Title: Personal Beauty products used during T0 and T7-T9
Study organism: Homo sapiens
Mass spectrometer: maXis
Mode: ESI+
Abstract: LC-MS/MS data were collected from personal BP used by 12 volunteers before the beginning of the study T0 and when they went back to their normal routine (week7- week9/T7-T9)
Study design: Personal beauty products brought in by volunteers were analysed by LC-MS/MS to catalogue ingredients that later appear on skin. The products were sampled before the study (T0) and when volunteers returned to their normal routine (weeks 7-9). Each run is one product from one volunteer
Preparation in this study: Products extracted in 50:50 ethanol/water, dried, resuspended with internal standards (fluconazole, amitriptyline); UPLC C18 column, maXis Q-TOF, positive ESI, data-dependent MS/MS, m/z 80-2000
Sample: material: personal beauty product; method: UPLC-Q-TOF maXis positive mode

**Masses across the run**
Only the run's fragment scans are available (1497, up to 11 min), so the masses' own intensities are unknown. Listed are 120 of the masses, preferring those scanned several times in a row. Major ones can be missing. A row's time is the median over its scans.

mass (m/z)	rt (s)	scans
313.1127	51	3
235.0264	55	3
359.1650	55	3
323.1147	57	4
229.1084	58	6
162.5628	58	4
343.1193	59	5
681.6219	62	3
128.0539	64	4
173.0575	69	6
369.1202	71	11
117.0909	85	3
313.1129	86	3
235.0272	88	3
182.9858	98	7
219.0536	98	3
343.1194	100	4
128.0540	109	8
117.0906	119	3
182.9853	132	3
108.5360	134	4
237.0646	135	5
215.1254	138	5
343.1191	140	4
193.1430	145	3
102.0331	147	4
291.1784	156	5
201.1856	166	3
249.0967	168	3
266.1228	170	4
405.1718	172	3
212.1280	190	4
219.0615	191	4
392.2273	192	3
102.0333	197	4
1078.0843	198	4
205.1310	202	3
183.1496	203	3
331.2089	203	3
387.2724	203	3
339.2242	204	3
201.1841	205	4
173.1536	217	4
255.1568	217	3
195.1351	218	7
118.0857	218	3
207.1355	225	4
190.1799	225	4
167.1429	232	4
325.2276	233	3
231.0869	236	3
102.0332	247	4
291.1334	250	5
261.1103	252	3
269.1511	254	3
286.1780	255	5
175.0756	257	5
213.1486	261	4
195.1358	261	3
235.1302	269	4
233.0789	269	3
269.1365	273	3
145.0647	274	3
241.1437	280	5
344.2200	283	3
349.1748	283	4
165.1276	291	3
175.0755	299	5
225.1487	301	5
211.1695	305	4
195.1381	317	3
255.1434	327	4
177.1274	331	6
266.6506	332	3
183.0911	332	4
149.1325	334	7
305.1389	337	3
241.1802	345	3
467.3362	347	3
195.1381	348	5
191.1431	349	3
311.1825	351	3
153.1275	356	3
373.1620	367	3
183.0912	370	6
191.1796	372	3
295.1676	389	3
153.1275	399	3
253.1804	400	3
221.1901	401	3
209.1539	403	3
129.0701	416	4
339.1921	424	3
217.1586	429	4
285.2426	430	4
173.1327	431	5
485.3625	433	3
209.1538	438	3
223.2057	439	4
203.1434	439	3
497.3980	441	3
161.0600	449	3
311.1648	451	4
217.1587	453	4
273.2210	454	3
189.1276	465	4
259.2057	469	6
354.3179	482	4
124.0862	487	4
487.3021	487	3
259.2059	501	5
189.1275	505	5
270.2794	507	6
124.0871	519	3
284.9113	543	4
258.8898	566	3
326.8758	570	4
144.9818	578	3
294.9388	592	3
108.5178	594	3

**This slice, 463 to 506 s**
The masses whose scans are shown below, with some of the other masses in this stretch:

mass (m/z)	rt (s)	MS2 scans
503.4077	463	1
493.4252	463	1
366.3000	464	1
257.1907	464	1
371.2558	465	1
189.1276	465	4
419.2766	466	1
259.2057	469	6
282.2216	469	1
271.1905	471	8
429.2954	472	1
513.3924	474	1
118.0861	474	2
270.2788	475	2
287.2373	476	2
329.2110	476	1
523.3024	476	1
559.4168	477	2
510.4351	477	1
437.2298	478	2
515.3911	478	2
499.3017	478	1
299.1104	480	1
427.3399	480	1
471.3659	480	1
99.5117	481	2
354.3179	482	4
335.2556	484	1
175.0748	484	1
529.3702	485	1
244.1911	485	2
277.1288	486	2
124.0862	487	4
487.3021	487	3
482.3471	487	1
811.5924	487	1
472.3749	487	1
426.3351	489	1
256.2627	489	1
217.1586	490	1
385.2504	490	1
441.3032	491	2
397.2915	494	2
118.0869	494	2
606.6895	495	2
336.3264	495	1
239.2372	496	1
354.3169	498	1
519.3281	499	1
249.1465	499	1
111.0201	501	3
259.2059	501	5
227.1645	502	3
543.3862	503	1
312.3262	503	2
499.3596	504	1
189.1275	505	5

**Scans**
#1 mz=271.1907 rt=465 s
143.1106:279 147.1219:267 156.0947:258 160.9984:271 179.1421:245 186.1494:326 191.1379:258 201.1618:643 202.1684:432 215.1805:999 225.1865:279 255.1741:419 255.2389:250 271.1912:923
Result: Losses from the precursor: CH2O2 to 225.1865. No confident formula. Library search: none.

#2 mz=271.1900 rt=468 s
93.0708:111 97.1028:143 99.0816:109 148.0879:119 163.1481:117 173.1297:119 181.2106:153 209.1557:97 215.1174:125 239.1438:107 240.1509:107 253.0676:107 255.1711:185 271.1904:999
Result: Fragments with one fitting formula: 163.1481 C12H19+, 99.0816 C6H11O+, 93.0708 C7H9+. No confident formula. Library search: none.

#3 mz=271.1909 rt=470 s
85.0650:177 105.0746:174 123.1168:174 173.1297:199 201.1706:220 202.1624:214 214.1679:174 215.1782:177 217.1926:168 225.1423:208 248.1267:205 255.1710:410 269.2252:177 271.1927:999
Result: Fragments with one fitting formula: 123.1168 C9H15+. No confident formula. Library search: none.

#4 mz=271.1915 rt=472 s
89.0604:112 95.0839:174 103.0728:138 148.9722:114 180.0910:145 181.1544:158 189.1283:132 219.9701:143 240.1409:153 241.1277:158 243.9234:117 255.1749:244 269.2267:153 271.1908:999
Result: Fragments with one fitting formula: 89.0604 C4H9O2+. No confident formula. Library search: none.

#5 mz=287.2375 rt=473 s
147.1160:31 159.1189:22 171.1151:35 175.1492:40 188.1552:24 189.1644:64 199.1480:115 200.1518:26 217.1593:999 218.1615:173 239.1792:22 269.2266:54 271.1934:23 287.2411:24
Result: Composition C20H31O+; not identified further. Estimated probability 1.00.
Peak formulas, by exact mass:
  269.2266: C20H29+ (H2O lost)
  217.1593: C15H21O+ (C5H10 lost)
  199.1480: C15H19+ (C5H12O lost)
  189.1644: C14H21+ (C6H10O lost)
  175.1492: C13H19+ (C7H12O lost)

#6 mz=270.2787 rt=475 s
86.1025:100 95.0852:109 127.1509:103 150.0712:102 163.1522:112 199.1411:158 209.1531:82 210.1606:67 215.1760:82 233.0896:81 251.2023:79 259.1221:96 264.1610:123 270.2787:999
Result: Best ion formula, uncertain: C17H36NO+. A better scan would help confirm this.

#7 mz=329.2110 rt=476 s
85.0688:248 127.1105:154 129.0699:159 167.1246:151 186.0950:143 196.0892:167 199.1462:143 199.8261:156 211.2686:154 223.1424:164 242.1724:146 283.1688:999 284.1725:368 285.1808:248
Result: Best ion formula, uncertain: C21H29O3+. Some main peaks are unassigned, so the spectrum may be mixed.

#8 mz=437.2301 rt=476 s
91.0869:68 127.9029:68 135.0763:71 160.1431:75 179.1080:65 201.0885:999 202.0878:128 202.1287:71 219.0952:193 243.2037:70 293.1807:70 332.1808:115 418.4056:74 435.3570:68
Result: Fragments with one fitting formula: 160.1431 C7H18N3O+, 91.0869 C3H11N2O+. No confident formula. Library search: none.

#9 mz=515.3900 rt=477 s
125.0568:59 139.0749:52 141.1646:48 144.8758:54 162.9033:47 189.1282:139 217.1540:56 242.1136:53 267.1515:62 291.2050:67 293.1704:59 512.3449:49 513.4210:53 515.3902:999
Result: Fragments with one fitting formula: 141.1646 C10H21+. No confident formula. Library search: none.

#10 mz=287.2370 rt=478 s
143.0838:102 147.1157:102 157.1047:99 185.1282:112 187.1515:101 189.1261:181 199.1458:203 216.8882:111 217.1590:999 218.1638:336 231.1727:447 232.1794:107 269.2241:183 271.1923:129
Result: Composition C20H31O+; not identified further. Estimated probability 0.97.
Peak formulas, by exact mass:
  269.2241: C20H29+ (H2O lost)
  231.1727: C16H23O+ (C4H8 lost)
  217.1590: C15H21O+ (C5H10 lost)
  189.1261: C13H17O+ (C7H14 lost)
  147.1157: C11H15+ (C9H16O lost)

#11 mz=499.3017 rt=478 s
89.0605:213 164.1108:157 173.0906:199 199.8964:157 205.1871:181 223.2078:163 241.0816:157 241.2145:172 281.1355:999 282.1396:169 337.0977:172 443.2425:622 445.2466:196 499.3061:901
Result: Fragments with one fitting formula: 89.0605 C4H9O2+. No confident formula. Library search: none.

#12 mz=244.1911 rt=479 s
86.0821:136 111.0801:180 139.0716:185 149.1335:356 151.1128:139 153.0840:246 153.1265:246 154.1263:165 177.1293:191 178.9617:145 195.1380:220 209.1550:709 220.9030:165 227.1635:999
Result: Likely Methyl dihydrojasmonate, CCCCCC1C(=O)CCC1CC(=O)OC or a close isomer (C13H22O3, [M+NH4]+). Estimated probability 0.86.
Peak formulas, by exact mass:
  227.1635: C13H23O3+ (NH3 lost)
  209.1550: C13H21O2+ (H2O + NH3 lost)
  195.1380: C12H19O2+
  153.1265: C10H17O+ (C3H9NO2 lost)
  151.1128: C10H15O+
  149.1335: C11H17+
  111.0801: C7H11O+ (C6H15NO2 lost)
Candidates for C13H22O3 [M+NH4]+, with the chance of each:
  Methyl dihydrojasmonate, CCCCCC1C(=O)CCC1CC(=O)OC (35%)
  methyl 2-(3-oxo-1-pentylcyclopentyl)acetate, CCCCCC1(CC(=O)OC)CCC(=O)C1 (4%)
  methyl 2-(5-tert-butyl-2-oxocyclohexyl)acetate, COC(=O)CC1CC(C(C)(C)C)CCC1=O (3%)
  methyl (3S)-3-[(1S)-2-oxocyclopentyl]heptanoate, CCCCC(CC(=O)OC)C1CCCC1=O (3%)
  something else (55%)

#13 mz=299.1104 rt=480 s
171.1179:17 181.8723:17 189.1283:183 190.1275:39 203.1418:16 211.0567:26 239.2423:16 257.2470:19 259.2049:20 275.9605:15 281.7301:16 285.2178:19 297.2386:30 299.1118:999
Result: Best ion formula, uncertain: C12H20NaO7+. This ion alone may not settle the call.

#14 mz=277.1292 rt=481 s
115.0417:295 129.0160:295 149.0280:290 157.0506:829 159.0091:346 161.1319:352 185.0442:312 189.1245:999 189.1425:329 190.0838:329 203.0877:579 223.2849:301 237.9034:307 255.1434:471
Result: Best ion formula, uncertain: C12H21O7+. Some main peaks are unassigned, so the spectrum may be mixed.

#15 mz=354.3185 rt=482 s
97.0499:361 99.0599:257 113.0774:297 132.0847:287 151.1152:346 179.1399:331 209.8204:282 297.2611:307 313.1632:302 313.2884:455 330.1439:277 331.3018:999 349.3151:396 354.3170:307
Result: No confident formula. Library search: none.

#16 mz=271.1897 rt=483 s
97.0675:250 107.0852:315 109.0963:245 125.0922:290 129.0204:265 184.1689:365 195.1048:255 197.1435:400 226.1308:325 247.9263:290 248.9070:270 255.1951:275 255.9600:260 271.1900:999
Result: Losses from the precursor: C2H7N to 226.1308. Fragments with one fitting formula: 107.0852 C8H11+. No confident formula. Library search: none.

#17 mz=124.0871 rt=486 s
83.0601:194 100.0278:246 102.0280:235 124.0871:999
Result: Best ion formula, uncertain: C6H10N3+.

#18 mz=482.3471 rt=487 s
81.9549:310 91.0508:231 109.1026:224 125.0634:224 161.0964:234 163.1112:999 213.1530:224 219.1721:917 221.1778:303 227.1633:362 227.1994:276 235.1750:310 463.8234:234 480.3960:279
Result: No confident formula. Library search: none.

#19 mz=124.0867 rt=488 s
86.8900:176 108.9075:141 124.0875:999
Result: Best ion formula, uncertain: C6H10N3+. A better scan would help confirm this.

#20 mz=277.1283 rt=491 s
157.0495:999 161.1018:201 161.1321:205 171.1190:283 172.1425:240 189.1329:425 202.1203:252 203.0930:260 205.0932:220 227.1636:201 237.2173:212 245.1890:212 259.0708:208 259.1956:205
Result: [M+H]+ of C12H20O7; best candidate, uncertain: Triethyl citrate, CCOC(=O)CC(O)(CC(=O)OCC)C(=O)OCC. Some main peaks are unassigned, so the spectrum may be mixed.

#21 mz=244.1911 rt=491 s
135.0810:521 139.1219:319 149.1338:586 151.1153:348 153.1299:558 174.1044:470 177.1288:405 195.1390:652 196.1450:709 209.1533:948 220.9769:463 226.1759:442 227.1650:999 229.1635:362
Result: Composition C13H26NO3+; not identified further. Some main peaks are unassigned, so the spectrum may be mixed.

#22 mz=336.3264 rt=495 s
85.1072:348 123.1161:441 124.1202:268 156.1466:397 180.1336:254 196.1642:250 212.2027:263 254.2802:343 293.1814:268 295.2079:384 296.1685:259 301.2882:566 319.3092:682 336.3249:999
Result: Best ion formula, uncertain: C22H42NO+. A better scan would help confirm this. Some main peaks are unassigned, so the spectrum may be mixed.

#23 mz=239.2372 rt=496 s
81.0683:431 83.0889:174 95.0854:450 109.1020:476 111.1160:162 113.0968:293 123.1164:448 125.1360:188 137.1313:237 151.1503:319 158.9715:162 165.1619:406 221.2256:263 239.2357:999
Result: Composition C16H31O+; not identified further.

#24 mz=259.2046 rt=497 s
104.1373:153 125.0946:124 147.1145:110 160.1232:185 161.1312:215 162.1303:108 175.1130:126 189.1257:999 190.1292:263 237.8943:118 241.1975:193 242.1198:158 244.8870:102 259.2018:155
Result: Likely formula C18H26O ([M+H]+, ion C18H27O+). A better scan would help confirm this. Estimated probability 0.72.
Peak formulas, by exact mass:
  189.1257: C13H17O+ (C5H10 lost)
  175.1130: C12H15O+ (C6H12 lost)
  161.1312: C12H17+ (C6H10O lost)
  125.0946: C8H13O+ (C10H14 lost)
Candidates for C18H26O [M+H]+, with the chance of each:
  Versalide, CCc1cc2c(cc1C(C)=O)C(C)(C)CCC2(C)C (28%)
  traseolide, CC(=O)c1cc2c(cc1C)C(C)(C)C(C)C2C(C)C (3%)
  something else (69%)

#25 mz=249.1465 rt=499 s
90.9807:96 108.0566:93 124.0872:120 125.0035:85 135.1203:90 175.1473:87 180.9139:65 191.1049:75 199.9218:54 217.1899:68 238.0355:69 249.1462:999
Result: Composition C13H22NaO3+; not identified further. This ion alone may not settle the call.

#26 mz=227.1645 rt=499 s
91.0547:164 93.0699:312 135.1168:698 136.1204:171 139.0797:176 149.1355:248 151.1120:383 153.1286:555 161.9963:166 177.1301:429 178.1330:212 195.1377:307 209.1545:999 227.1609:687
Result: Losses from the precursor: H2O to 209.1545, CH4O to 195.1377. Candidate ion formulas, none certain: C13H23O3+ 0.89. Assuming C13H23O3+: assigned ions: 209.1545 C13H21O2+, 195.1377 C12H19O2+, 153.1286 C10H17O+, 151.1120 C10H15O+, 135.1168 C10H15+, 93.0699 C7H9+, 91.0547 C7H7+. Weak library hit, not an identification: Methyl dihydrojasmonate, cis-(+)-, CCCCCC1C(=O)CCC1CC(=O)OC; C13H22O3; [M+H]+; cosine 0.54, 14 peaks.

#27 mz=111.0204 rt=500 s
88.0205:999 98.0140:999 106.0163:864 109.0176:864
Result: Best ion formula, uncertain: C2H8O3P+. A better scan would help confirm this. Some main peaks are unassigned, so the spectrum may be mixed.

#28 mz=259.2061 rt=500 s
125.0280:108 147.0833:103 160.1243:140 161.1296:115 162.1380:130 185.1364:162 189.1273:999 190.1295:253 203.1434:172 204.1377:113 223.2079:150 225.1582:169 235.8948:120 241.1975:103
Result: Likely formula C18H26O ([M+H]+, ion C18H27O+).

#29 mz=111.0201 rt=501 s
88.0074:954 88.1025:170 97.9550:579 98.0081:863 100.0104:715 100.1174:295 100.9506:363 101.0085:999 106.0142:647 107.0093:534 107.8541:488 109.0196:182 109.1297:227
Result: Best ion formula, uncertain: C2H8O3P+. A better scan would help confirm this. Some main peaks are unassigned, so the spectrum may be mixed.

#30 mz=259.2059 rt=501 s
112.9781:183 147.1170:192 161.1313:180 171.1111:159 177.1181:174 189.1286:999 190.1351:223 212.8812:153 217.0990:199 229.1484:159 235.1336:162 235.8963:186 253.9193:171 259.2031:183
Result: Best ion formula, uncertain: C18H27O+.

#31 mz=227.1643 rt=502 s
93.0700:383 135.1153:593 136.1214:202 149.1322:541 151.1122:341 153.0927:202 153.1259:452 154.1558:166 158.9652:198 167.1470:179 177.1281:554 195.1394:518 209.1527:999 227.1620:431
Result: Composition C13H23O3+; not identified further. Estimated probability 1.00.
Peak formulas, by exact mass:
  227.1620: C13H23O3+ (precursor)
  209.1527: C13H21O2+ (H2O lost)
  195.1394: C12H19O2+ (CH4O lost)
  177.1281: C12H17O+
  153.1259: C10H17O+ (C3H6O2 lost)
  151.1122: C10H15O+ (C3H8O2 lost)
  149.1322: C11H17+ (C2H6O3 lost)
  135.1153: C10H15+ (C3H8O3 lost)
  93.0700: C7H9+ (C6H14O3 lost)

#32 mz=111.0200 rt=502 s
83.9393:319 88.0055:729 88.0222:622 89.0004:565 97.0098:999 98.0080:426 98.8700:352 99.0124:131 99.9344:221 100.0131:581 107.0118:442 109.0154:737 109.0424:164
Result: Best ion formula, uncertain: C2H8O3P+. A better scan would help confirm this. Some main peaks are unassigned, so the spectrum may be mixed.

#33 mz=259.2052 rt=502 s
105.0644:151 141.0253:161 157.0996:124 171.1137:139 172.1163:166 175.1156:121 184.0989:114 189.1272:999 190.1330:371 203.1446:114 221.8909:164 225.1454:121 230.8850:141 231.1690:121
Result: Best ion formula, uncertain: C18H27O+. A better scan would help confirm this. Some main peaks are unassigned, so the spectrum may be mixed.

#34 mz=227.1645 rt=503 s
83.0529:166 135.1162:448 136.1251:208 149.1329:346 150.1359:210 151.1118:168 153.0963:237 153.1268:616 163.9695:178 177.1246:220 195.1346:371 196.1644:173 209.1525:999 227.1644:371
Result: Composition C13H23O3+; not identified further.

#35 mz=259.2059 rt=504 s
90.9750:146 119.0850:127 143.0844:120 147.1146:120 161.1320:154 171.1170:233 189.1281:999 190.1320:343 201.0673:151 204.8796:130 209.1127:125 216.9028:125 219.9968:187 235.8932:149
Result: Best ion formula, uncertain: C18H27O+. Some main peaks are unassigned, so the spectrum may be mixed.

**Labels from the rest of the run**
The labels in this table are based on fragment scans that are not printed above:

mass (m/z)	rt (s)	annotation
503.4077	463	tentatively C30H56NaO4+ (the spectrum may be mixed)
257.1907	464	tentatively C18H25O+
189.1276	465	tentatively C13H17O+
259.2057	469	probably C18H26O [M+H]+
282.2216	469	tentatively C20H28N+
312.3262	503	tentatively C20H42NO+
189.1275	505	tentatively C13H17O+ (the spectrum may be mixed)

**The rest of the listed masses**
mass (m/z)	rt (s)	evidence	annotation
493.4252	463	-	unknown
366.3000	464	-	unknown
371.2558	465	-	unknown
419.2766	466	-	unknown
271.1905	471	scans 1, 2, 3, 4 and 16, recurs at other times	unknown (perhaps background, or a peak's tail)
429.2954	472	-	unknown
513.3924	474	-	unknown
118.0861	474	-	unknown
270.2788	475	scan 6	tentatively C17H36NO+
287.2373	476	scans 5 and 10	C20H31O+
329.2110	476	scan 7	tentatively C21H29O3+ (the spectrum may be mixed)
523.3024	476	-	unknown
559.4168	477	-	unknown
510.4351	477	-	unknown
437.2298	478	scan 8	unknown
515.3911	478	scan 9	unknown
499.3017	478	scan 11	unknown
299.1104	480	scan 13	tentatively C12H20NaO7+
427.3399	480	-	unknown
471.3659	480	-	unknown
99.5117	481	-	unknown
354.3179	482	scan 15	unknown
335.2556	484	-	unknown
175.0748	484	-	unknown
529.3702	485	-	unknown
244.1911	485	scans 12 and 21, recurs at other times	likely Methyl dihydrojasmonate or an isomer, C13H22O3 [M+NH4]+ (perhaps background, or a peak's tail)
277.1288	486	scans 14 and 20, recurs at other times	tentatively Triethyl citrate, C12H20O7 [M+H]+ (the spectrum may be mixed), usually a lab contaminant (perhaps background, or a peak's tail)
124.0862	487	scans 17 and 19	tentatively C6H10N3+
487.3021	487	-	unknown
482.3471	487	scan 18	unknown
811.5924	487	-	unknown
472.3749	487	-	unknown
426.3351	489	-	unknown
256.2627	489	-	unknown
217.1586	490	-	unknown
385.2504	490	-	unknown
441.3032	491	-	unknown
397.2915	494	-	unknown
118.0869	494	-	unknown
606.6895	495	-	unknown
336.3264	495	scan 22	tentatively C22H42NO+ (the spectrum may be mixed)
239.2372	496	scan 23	probably C16H31O+
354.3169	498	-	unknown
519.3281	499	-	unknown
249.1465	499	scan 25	probably C13H22NaO3+
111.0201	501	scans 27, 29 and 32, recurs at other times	tentatively C2H8O3P+ (the spectrum may be mixed) (perhaps background, or a peak's tail)
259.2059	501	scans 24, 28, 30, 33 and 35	probably C18H26O [M+H]+
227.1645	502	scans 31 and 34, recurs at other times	C13H23O3+ (perhaps background, or a peak's tail)
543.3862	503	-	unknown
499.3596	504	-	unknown